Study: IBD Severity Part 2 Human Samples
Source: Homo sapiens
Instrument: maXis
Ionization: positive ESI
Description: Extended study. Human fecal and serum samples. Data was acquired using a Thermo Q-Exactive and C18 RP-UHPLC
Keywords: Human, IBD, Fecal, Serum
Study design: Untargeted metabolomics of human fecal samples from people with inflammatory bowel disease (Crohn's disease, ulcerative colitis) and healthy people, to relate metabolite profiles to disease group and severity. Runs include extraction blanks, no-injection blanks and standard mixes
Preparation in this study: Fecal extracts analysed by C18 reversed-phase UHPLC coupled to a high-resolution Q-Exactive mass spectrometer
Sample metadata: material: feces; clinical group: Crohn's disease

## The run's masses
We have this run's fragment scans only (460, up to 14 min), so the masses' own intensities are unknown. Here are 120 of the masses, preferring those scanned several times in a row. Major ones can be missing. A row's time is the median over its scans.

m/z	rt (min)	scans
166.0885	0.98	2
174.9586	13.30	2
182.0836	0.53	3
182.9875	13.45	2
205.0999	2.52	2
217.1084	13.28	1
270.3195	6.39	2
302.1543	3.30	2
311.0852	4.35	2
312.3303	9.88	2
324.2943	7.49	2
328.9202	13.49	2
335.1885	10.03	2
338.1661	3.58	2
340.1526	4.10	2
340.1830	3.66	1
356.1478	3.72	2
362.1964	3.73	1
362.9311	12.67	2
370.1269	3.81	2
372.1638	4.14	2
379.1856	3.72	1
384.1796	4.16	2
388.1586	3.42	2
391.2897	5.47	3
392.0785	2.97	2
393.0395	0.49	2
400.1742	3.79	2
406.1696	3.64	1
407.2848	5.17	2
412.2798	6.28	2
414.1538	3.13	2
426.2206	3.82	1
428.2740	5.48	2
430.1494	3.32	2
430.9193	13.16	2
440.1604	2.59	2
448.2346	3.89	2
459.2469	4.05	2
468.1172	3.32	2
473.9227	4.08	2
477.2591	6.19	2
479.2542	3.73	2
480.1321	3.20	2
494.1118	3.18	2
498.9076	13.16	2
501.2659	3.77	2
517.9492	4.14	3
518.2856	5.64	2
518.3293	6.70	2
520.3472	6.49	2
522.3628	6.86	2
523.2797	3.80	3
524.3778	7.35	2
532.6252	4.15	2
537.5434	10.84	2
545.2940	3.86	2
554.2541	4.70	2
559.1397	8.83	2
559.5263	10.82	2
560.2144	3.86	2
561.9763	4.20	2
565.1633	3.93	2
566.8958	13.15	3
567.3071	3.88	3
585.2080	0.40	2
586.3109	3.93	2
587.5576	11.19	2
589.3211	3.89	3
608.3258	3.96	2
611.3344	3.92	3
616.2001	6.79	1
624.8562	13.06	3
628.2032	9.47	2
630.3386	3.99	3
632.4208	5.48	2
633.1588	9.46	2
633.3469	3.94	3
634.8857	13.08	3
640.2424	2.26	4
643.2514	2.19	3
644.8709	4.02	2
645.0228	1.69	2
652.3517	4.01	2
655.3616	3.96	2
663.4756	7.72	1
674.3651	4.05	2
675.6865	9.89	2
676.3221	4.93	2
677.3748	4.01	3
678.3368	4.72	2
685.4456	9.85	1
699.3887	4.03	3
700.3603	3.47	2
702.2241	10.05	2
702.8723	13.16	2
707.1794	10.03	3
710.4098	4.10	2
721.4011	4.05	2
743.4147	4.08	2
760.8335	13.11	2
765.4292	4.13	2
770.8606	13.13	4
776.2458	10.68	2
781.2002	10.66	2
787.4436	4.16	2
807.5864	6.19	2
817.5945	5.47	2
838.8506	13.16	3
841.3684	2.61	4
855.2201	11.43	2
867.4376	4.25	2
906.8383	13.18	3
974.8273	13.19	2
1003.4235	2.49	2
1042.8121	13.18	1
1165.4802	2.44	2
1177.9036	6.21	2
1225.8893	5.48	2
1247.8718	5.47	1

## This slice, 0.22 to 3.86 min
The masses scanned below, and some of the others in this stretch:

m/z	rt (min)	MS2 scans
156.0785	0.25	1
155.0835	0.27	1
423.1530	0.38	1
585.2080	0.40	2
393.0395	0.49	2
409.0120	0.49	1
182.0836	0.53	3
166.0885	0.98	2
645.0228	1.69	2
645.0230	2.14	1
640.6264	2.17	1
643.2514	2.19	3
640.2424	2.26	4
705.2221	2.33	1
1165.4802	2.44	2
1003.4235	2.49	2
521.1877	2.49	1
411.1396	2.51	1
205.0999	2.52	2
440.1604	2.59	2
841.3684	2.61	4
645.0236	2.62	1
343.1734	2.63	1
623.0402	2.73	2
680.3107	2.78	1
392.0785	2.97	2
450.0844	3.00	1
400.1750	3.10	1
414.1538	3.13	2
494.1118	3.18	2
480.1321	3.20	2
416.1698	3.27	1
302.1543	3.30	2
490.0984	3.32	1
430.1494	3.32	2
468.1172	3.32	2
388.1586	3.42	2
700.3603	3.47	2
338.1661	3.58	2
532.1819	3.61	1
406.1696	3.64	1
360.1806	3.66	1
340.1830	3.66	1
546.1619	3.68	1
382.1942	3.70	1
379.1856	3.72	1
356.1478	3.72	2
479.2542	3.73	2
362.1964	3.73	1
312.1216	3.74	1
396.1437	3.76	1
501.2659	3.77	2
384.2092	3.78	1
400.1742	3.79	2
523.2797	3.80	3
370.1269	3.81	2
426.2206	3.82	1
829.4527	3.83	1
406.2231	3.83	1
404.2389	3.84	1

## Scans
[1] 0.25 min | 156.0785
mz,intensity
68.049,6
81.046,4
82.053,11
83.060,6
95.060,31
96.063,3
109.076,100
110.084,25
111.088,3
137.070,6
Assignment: C6H10N3O2+; most likely C6H9N3O2 as [M+H]+. No structure assigned.

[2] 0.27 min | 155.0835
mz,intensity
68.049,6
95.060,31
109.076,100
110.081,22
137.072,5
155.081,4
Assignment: C7H11N2O2+; most likely C7H10N2O2 as [M+H]+. No structure assigned.
Structure candidates for C7H10N2O2 [M+H]+, most likely first: 2-(2,5-dimethylpyrazol-3-yl)acetic acid, Cc1cc(CC(=O)O)n(C)n1 0.05; 2-(3,5-dimethylpyrazol-1-yl)acetic acid, Cc1cc(C)n(CC(=O)O)n1 0.04; 2-(3,5-dimethylimidazol-4-yl)acetic acid, Cc1ncn(C)c1CC(=O)O 0.03; none of these 0.88
Fragment ions: 68.049 C4H6N+; 95.060 C5H7N2+; 109.076 C6H9N2+; 137.072 C7H9N2O+; 155.081 C7H11N2O2+ precursor

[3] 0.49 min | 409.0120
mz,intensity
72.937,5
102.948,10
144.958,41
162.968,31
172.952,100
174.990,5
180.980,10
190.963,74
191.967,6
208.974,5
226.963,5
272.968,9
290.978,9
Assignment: Likely inorganic or metal-containing ion.

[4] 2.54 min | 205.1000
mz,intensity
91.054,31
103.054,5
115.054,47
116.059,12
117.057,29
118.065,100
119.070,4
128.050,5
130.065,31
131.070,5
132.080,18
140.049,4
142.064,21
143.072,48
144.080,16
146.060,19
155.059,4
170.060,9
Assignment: Tentatively Tryptophan, NC(Cc1c[nH]c2ccccc12)C(=O)O (C11H12N2O2, [M+H]+).
Structure candidates for C11H12N2O2 [M+H]+, most likely first: Tryptophan, NC(Cc1c[nH]c2ccccc12)C(=O)O 0.51; none of these 0.49
Fragment ions: 91.054 C7H7+; 103.054 C8H7+; 115.054 C9H7+; 118.065 C8H8N+; 128.050 C9H6N+; 130.065 C9H8N+; 132.080 C9H10N+; 142.064 C10H8N+; 144.080 C10H10N+; 146.060 C9H8NO+; 155.059 C10H7N2+; 170.060 C11H8NO+

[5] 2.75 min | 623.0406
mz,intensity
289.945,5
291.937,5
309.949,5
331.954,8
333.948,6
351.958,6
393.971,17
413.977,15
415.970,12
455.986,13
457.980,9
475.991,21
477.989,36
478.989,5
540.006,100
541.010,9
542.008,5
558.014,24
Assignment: Likely inorganic or metal-containing ion. This scan alone may not settle the call.

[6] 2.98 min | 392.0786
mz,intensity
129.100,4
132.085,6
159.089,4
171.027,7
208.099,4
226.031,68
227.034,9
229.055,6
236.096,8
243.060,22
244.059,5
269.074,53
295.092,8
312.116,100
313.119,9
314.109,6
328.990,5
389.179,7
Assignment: C17H18N3O4S2+; most likely C17H17N3O4S2 as [M+H]+. No structure assigned. Likely class: Benzothiazepines.
Structure candidates for C17H17N3O4S2 [M+H]+, most likely first: O=S(=O)(O)Oc1ccc2c(c1)Sc1ccccc1C(N1CCNCC1)=N2 (in silico) 0.22; none of these 0.78
Fragment ions: 244.059 C13H10NO4+; 312.116 C17H18N3OS+; 314.109 C16H16N3O4+

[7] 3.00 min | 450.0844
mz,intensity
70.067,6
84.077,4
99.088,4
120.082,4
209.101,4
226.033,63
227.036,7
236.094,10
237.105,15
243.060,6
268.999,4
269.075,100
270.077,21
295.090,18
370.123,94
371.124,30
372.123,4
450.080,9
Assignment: C19H20N3O6S2+; most likely C19H19N3O6S2 as [M+H]+. No structure assigned. Likely class: Benzothiazepines.
Fragment ions: 70.067 C4H8N+; 370.123 C19H20N3O3S+; 450.080 C19H20N3O6S2+ precursor

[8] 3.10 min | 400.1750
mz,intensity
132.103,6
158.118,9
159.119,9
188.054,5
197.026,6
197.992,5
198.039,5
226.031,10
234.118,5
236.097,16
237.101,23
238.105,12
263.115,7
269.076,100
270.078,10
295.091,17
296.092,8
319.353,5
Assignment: Tentatively 7-Hydroxy Quetiapine, OCCOCCN1CCN(C2=Nc3ccc(O)cc3Sc3ccccc32)CC1 (C21H25N3O3S, [M+H]+).
Structure candidates for C21H25N3O3S [M+H]+, most likely first: 7-Hydroxy Quetiapine, OCCOCCN1CCN(C2=Nc3ccc(O)cc3Sc3ccccc32)CC1 0.64; Quetiapine Sulfoxide, [O-][S+]1c2ccccc2N=C(N2CCN(CCOCCO)CC2)c2ccccc21 0.06; OCCOCCN1CCN(C2=Nc3cc(O)ccc3Sc3ccccc32)CC1 0.04; none of these 0.26
Fragment ions: 158.118 C8H16NO2+; 159.119 C9H19S+; 188.054 C11H10NS+; 197.026 C9H9O3S+; 226.031 C13H8NOS+; 237.101 C15H13N2O+; 263.115 C17H15N2O+; 269.076 C15H13N2OS+; 295.091 C17H15N2OS+

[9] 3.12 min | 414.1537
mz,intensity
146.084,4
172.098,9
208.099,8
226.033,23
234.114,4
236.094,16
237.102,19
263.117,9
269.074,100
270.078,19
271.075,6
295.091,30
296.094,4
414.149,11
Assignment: C21H24N3O4S+; most likely C21H23N3O4S as [M+H]+. No structure assigned. Likely class: Benzothiazepines.
Structure candidates for C21H23N3O4S [M+H]+, most likely first: O=C(O)COCCN1CCN(C2=Nc3ccc(O)cc3Sc3ccccc32)CC1 (in silico) 0.17; none of these 0.83
Fragment ions: 172.098 C8H14NO3+; 226.033 C13H8NOS+; 236.094 C9H18NO4S+; 269.074 C15H13N2OS+; 295.091 C17H15N2OS+; 414.149 C21H24N3O4S+ precursor

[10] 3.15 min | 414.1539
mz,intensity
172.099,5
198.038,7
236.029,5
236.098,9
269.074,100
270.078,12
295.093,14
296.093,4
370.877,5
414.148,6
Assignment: C21H24N3O4S+; most likely C21H23N3O4S as [M+H]+. No structure assigned. Likely class: Benzothiazepines. This scan alone may not settle the call.
Structure candidates for C21H23N3O4S [M+H]+, most likely first: O=C(O)COCCN1CCN(C2=Nc3ccc(O)cc3Sc3ccccc32)CC1 (in silico) 0.13; none of these 0.87
Fragment ions: 198.038 C12H8NS+; 269.074 C15H13N2OS+; 295.093 C18H15O4+; 414.148 C21H24N3O4S+ precursor

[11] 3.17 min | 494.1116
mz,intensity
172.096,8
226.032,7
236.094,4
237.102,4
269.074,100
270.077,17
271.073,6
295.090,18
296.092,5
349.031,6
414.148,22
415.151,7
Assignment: C21H24N3O7S2+; most likely C21H23N3O7S2 as [M+H]+. No structure assigned.
Fragment ions: 172.096 C8H14NO3+; 414.148 C21H24N3O4S+

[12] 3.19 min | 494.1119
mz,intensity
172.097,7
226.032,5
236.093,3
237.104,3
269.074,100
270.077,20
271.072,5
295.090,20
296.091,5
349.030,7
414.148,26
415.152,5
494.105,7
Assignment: C21H24N3O7S2+; most likely C21H23N3O7S2 as [M+H]+. No structure assigned. This scan alone may not settle the call.
Fragment ions: 172.097 C8H14NO3+; 414.148 C21H24N3O4S+; 494.105 C21H24N3O7S2+ precursor

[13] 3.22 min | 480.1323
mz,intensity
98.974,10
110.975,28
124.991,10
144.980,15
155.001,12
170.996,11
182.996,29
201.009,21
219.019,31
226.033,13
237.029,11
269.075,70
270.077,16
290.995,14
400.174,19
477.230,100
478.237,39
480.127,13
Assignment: C21H26N3O6S2+; most likely C21H25N3O6S2 as [M+H]+. No structure assigned. Likely class: Benzothiazepines. This scan alone may not settle the call.
Structure candidates for C21H25N3O6S2 [M+H]+, most likely first: O=S(=O)(O)Oc1ccc2c(c1)Sc1ccccc1C(N1CCN(CCOCCO)CC1)=N2 (in silico) 0.18; none of these 0.82
Fragment ions: 98.974 H3O4S+; 110.975 CH3O4S+; 124.991 C2H5O4S+; 144.980 CH5O6S+; 155.001 C3H7O5S+; 170.996 C3H7O6S+; 182.996 C4H7O6S+; 480.127 C21H26N3O6S2+ precursor

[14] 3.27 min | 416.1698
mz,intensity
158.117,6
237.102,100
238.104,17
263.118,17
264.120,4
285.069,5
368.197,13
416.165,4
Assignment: Tentatively O=S1c2cc(O)ccc2N=C(N2CCN(CCOCCO)CC2)c2ccccc21 (C21H25N3O4S, [M+H]+). Likely class: Benzothiazepines.
Structure candidates for C21H25N3O4S [M+H]+, most likely first: O=S1c2cc(O)ccc2N=C(N2CCN(CCOCCO)CC2)c2ccccc21 0.55; O=S1c2ccccc2N=C(N2CCN(CCOCCO)CC2)c2cc(O)ccc21 (in silico) 0.03; none of these 0.42
Fragment ions: 158.117 C8H16NO2+; 368.197 C21H26N3O3+; 416.165 C21H26N3O4S+ precursor

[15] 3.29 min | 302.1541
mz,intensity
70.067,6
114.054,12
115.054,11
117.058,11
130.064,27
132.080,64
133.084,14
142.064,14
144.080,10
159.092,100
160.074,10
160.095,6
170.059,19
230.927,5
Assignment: Likely trp-pro, NC(Cc1c[nH]c2ccccc12)C(=O)N1CCCC1C(=O)O or a close isomer (C16H19N3O3, [M+H]+). Likely class: Carboxylic acids and derivatives.
Fragment ions: 114.054 C5H8NO2+; 115.054 C9H7+; 130.064 C9H8N+; 132.080 C9H10N+; 142.064 C10H8N+; 144.080 C10H10N+; 159.092 C10H11N2+; 160.074 C10H10NO+; 170.059 C11H8NO+

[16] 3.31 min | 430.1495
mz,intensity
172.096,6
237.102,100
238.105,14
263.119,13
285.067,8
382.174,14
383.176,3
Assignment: C21H24N3O5S+; most likely C21H23N3O5S as [M+H]+. No structure assigned. Likely class: Benzothiazepines.
Structure candidates for C21H23N3O5S [M+H]+, most likely first: O=C(O)COCCN1CCN(C2=Nc3ccc(O)cc3S(=O)c3ccccc32)CC1 (in silico) 0.20; none of these 0.80
Fragment ions: 172.096 C8H14NO3+; 382.174 C21H24N3O4+

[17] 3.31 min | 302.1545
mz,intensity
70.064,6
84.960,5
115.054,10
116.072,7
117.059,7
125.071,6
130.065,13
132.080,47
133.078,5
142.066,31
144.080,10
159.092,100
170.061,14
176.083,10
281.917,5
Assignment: Likely trp-pro, NC(Cc1c[nH]c2ccccc12)C(=O)N1CCCC1C(=O)O or a close isomer (C16H19N3O3, [M+H]+). This scan alone may not settle the call.
Fragment ions: 70.064 C4H8N+; 115.054 C9H7+; 125.071 C6H9N2O+; 130.065 C9H8N+; 132.080 C9H10N+; 142.066 C10H8N+; 144.080 C10H10N+; 159.092 C10H11N2+; 170.061 C11H8NO+

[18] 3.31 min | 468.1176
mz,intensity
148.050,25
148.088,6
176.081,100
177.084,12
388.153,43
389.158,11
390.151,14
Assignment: C19H23ClN5O5S+; most likely C19H22ClN5O5S as [M+H]+. No structure assigned. Likely class: Diazinanes.
Structure candidates for C19H22ClN5O5S [M+H]+, most likely first: O=c1n(CCCN2CCN(c3ccc(OS(=O)(=O)O)c(Cl)c3)CC2)nc2ccccn12 (in silico) 0.14; O=c1n(CCCN2CCN(c3ccc(Cl)c(OS(=O)(=O)O)c3)CC2)nc2ccccn12 (in silico) 0.08; none of these 0.78
Fragment ions: 388.153 C19H23ClN5O2+

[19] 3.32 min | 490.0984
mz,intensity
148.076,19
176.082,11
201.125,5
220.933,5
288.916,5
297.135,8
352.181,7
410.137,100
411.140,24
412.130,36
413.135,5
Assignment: Appears at about the same time as scan 18, and the two masses fit one molecule, C19H22ClN5O5S, as [M+H]+ there and [M+Na]+ here. So this ion is probably C19H22ClN5NaO5S+.
Fragment ions: 148.076 C9H10NO+; 410.137 C19H22ClN5NaO2+

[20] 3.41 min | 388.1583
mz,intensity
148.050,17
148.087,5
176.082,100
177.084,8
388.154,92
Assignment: Tentatively 4'-hydroxytrazodone, O=c1n(CCCN2CCN(c3ccc(O)c(Cl)c3)CC2)nc2ccccn12 (C19H22ClN5O2, [M+H]+). Likely class: Diazinanes.
Structure candidates for C19H22ClN5O2 [M+H]+, most likely first: 4'-hydroxytrazodone, O=c1n(CCCN2CCN(c3ccc(O)c(Cl)c3)CC2)nc2ccccn12 0.63; O=c1n(CCC[N+]2([O-])CCN(c3cccc(Cl)c3)CC2)nc2ccccn12 0.04; none of these 0.33

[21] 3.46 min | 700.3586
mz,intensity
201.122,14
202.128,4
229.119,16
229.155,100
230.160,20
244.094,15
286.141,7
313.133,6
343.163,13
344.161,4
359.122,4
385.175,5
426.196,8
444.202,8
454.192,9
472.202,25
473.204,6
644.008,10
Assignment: Tentative composition C30H50N7O12+.
Fragment ions: 201.122 C9H17N2O3+; 229.155 C11H21N2O3+

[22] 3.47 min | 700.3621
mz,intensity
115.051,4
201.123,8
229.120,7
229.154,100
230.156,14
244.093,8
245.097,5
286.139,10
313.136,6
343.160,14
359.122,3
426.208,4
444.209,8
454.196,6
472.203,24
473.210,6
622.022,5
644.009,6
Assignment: Tentative composition C30H50N7O12+.
Fragment ions: 115.051 C4H7N2O2+; 201.123 C9H17N2O3+; 229.154 C11H21N2O3+; 472.203 C19H30N5O9+

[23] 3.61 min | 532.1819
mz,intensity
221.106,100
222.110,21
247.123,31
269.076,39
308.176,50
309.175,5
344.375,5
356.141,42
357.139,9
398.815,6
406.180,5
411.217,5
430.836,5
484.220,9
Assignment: C25H30N3O8S+; most likely C25H29N3O8S as [M+H]+. No structure assigned. Likely class: Benzothiazepines.
Structure candidates for C25H29N3O8S [M+H]+, most likely first: O=C(O)C1OC(OCCN2CCN(C3=Nc4ccccc4[S+]([O-])c4ccccc43)CC2)C(O)C(O)C1O (in silico) 0.13; none of these 0.87
Fragment ions: 221.106 C15H13N2+; 356.141 C19H22N3O2S+

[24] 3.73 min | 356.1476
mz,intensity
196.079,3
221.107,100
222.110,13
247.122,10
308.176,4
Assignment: C19H22N3O2S+; most likely C19H21N3O2S as [M+H]+. No structure assigned. Likely class: Benzothiazepines.
Structure candidates for C19H21N3O2S [M+H]+, most likely first: O=S1c2ccccc2N=C(N2CCN(CCO)CC2)c2ccccc21 (in silico) 0.22; none of these 0.78

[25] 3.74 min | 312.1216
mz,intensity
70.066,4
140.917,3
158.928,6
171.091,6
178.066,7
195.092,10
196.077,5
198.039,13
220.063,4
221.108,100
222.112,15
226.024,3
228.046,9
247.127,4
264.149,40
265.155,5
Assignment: [M+H]+ of C17H17N3OS, probably 6-piperazin-1-ylbenzo[b][1,4]benzothiazepine 11-oxide, O=S1c2ccccc2N=C(N2CCNCC2)c2ccccc21. Likely class: Benzothiazepines.
Structure candidates for C17H17N3OS [M+H]+, most likely first: 6-piperazin-1-ylbenzo[b][1,4]benzothiazepine 11-oxide, O=S1c2ccccc2N=C(N2CCNCC2)c2ccccc21 0.76; none of these 0.24
Fragment ions: 70.066 C4H8N+; 171.091 C11H11N2+; 228.046 C13H10NOS+ (*C1=Nc2ccccc2S(=O)c2ccccc21); 264.149 C17H18N3+

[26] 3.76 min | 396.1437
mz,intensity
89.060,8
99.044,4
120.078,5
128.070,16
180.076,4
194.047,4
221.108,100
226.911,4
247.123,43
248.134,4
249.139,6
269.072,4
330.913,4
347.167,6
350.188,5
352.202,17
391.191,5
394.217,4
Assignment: Tentative composition C21H22N3O3S+. This ion alone may not settle the call.
Fragment ions: 128.070 C6H10NO2+; 180.076 C8H10N3O2+; 249.139 C17H17N2+

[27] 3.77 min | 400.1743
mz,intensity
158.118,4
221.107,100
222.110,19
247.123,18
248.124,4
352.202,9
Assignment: Quetiapine Sulfoxide, [O-][S+]1c2ccccc2N=C(N2CCN(CCOCCO)CC2)c2ccccc21; C21H25N3O3S, [M+H]+. No standard was run. Likely class: Benzothiazepines.
Structure candidates for C21H25N3O3S [M+H]+, most likely first: Quetiapine Sulfoxide, [O-][S+]1c2ccccc2N=C(N2CCN(CCOCCO)CC2)c2ccccc21 0.93; none of these 0.07
Fragment ions: 158.118 C8H16NO2+; 352.202 C21H26N3O2+

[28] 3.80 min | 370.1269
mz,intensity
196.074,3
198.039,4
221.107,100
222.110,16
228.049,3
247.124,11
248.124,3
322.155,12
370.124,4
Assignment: C19H20N3O3S+; most likely C19H19N3O3S as [M+H]+. No structure assigned. Likely class: Benzothiazepines.
Structure candidates for C19H19N3O3S [M+H]+, most likely first: O=C(O)CN1CCN(C2=Nc3ccccc3S(=O)c3ccccc32)CC1 (in silico) 0.22; none of these 0.78
Fragment ions: 322.155 C19H20N3O2+; 370.124 C19H20N3O3S+ precursor

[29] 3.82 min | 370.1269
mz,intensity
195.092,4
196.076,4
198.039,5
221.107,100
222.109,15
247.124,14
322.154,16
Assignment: C19H20N3O3S+; most likely C19H19N3O3S as [M+H]+. No structure assigned. This scan alone may not settle the call.
Structure candidates for C19H19N3O3S [M+H]+, most likely first: O=C(O)CN1CCN(C2=Nc3ccccc3S(=O)c3ccccc32)CC1 (in silico) 0.18; none of these 0.82
Fragment ions: 322.154 C19H20N3O2+

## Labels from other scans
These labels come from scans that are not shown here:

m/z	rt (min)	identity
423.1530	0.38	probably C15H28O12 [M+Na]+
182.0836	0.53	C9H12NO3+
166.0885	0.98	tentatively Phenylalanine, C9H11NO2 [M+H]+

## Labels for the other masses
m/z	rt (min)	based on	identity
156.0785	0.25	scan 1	probably C6H9N3O2 [M+H]+
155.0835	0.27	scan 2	probably C7H10N2O2 [M+H]+
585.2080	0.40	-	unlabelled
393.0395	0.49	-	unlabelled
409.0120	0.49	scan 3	probably an inorganic or metal-containing ion
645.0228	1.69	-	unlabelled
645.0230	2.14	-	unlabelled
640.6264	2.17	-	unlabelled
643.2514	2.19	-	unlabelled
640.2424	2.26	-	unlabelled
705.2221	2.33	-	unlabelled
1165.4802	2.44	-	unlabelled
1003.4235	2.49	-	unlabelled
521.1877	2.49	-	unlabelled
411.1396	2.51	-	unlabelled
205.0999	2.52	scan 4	tentatively Tryptophan, C11H12N2O2 [M+H]+
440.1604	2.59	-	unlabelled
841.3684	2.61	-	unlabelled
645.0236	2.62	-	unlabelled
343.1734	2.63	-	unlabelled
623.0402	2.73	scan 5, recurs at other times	probably an inorganic or metal-containing ion (perhaps background, or a peak's tail)
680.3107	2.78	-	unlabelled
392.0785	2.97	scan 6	probably C17H17N3O4S2 [M+H]+
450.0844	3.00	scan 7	probably C19H19N3O6S2 [M+H]+
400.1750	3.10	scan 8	tentatively 7-Hydroxy Quetiapine, C21H25N3O3S [M+H]+
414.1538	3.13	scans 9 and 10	probably C21H23N3O4S [M+H]+
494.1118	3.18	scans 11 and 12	probably C21H23N3O7S2 [M+H]+
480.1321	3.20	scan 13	probably C21H25N3O6S2 [M+H]+
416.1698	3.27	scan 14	tentatively O=S1c2cc(O)ccc2N=C(N2CCN(CCOCCO)CC2)c2ccccc21, C21H25N3O4S [M+H]+
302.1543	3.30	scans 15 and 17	likely trp-pro or an isomer, C16H19N3O3 [M+H]+
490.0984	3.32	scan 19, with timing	probably [M+Na]+ of the molecule that gives 468.1172 (C19H22ClN5O5S)
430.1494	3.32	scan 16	probably C21H23N3O5S [M+H]+
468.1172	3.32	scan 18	probably C19H22ClN5O5S [M+H]+
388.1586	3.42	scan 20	tentatively 4'-hydroxytrazodone, C19H22ClN5O2 [M+H]+
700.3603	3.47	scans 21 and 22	tentatively C30H50N7O12+
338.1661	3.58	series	likely an ethoxylated polymer, one of a series with steps of C2H4O
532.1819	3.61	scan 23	probably C25H29N3O8S [M+H]+
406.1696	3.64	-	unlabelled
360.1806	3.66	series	likely an ethoxylated polymer, one of a series with steps of C2H4O
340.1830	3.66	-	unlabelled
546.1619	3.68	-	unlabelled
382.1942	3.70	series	likely an ethoxylated polymer, one of a series with steps of C2H4O
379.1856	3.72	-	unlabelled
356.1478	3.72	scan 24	probably C19H21N3O2S [M+H]+
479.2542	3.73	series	likely an ethoxylated polymer, one of a series with steps of C2H4O
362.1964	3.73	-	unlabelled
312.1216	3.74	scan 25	likely 6-piperazin-1-ylbenzo[b][1,4]benzothiazepine 11-oxide, C17H17N3OS [M+H]+
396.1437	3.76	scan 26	tentatively C21H22N3O3S+
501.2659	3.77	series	likely an ethoxylated polymer, one of a series with steps of C2H4O
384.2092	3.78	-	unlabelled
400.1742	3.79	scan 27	Quetiapine Sulfoxide, C21H25N3O3S [M+H]+
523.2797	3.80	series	likely an ethoxylated polymer, one of a series with steps of C2H4O
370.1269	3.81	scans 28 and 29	probably C19H19N3O3S [M+H]+
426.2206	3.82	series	likely an ethoxylated polymer, one of a series with steps of C2H4O
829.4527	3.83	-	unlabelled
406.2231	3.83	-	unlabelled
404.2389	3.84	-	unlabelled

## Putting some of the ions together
- At 3.32 min, 2 masses probably come from one molecule, C19H22ClN5O5S: 468.1172 [M+H]+ and 490.0984 [M+Na]+.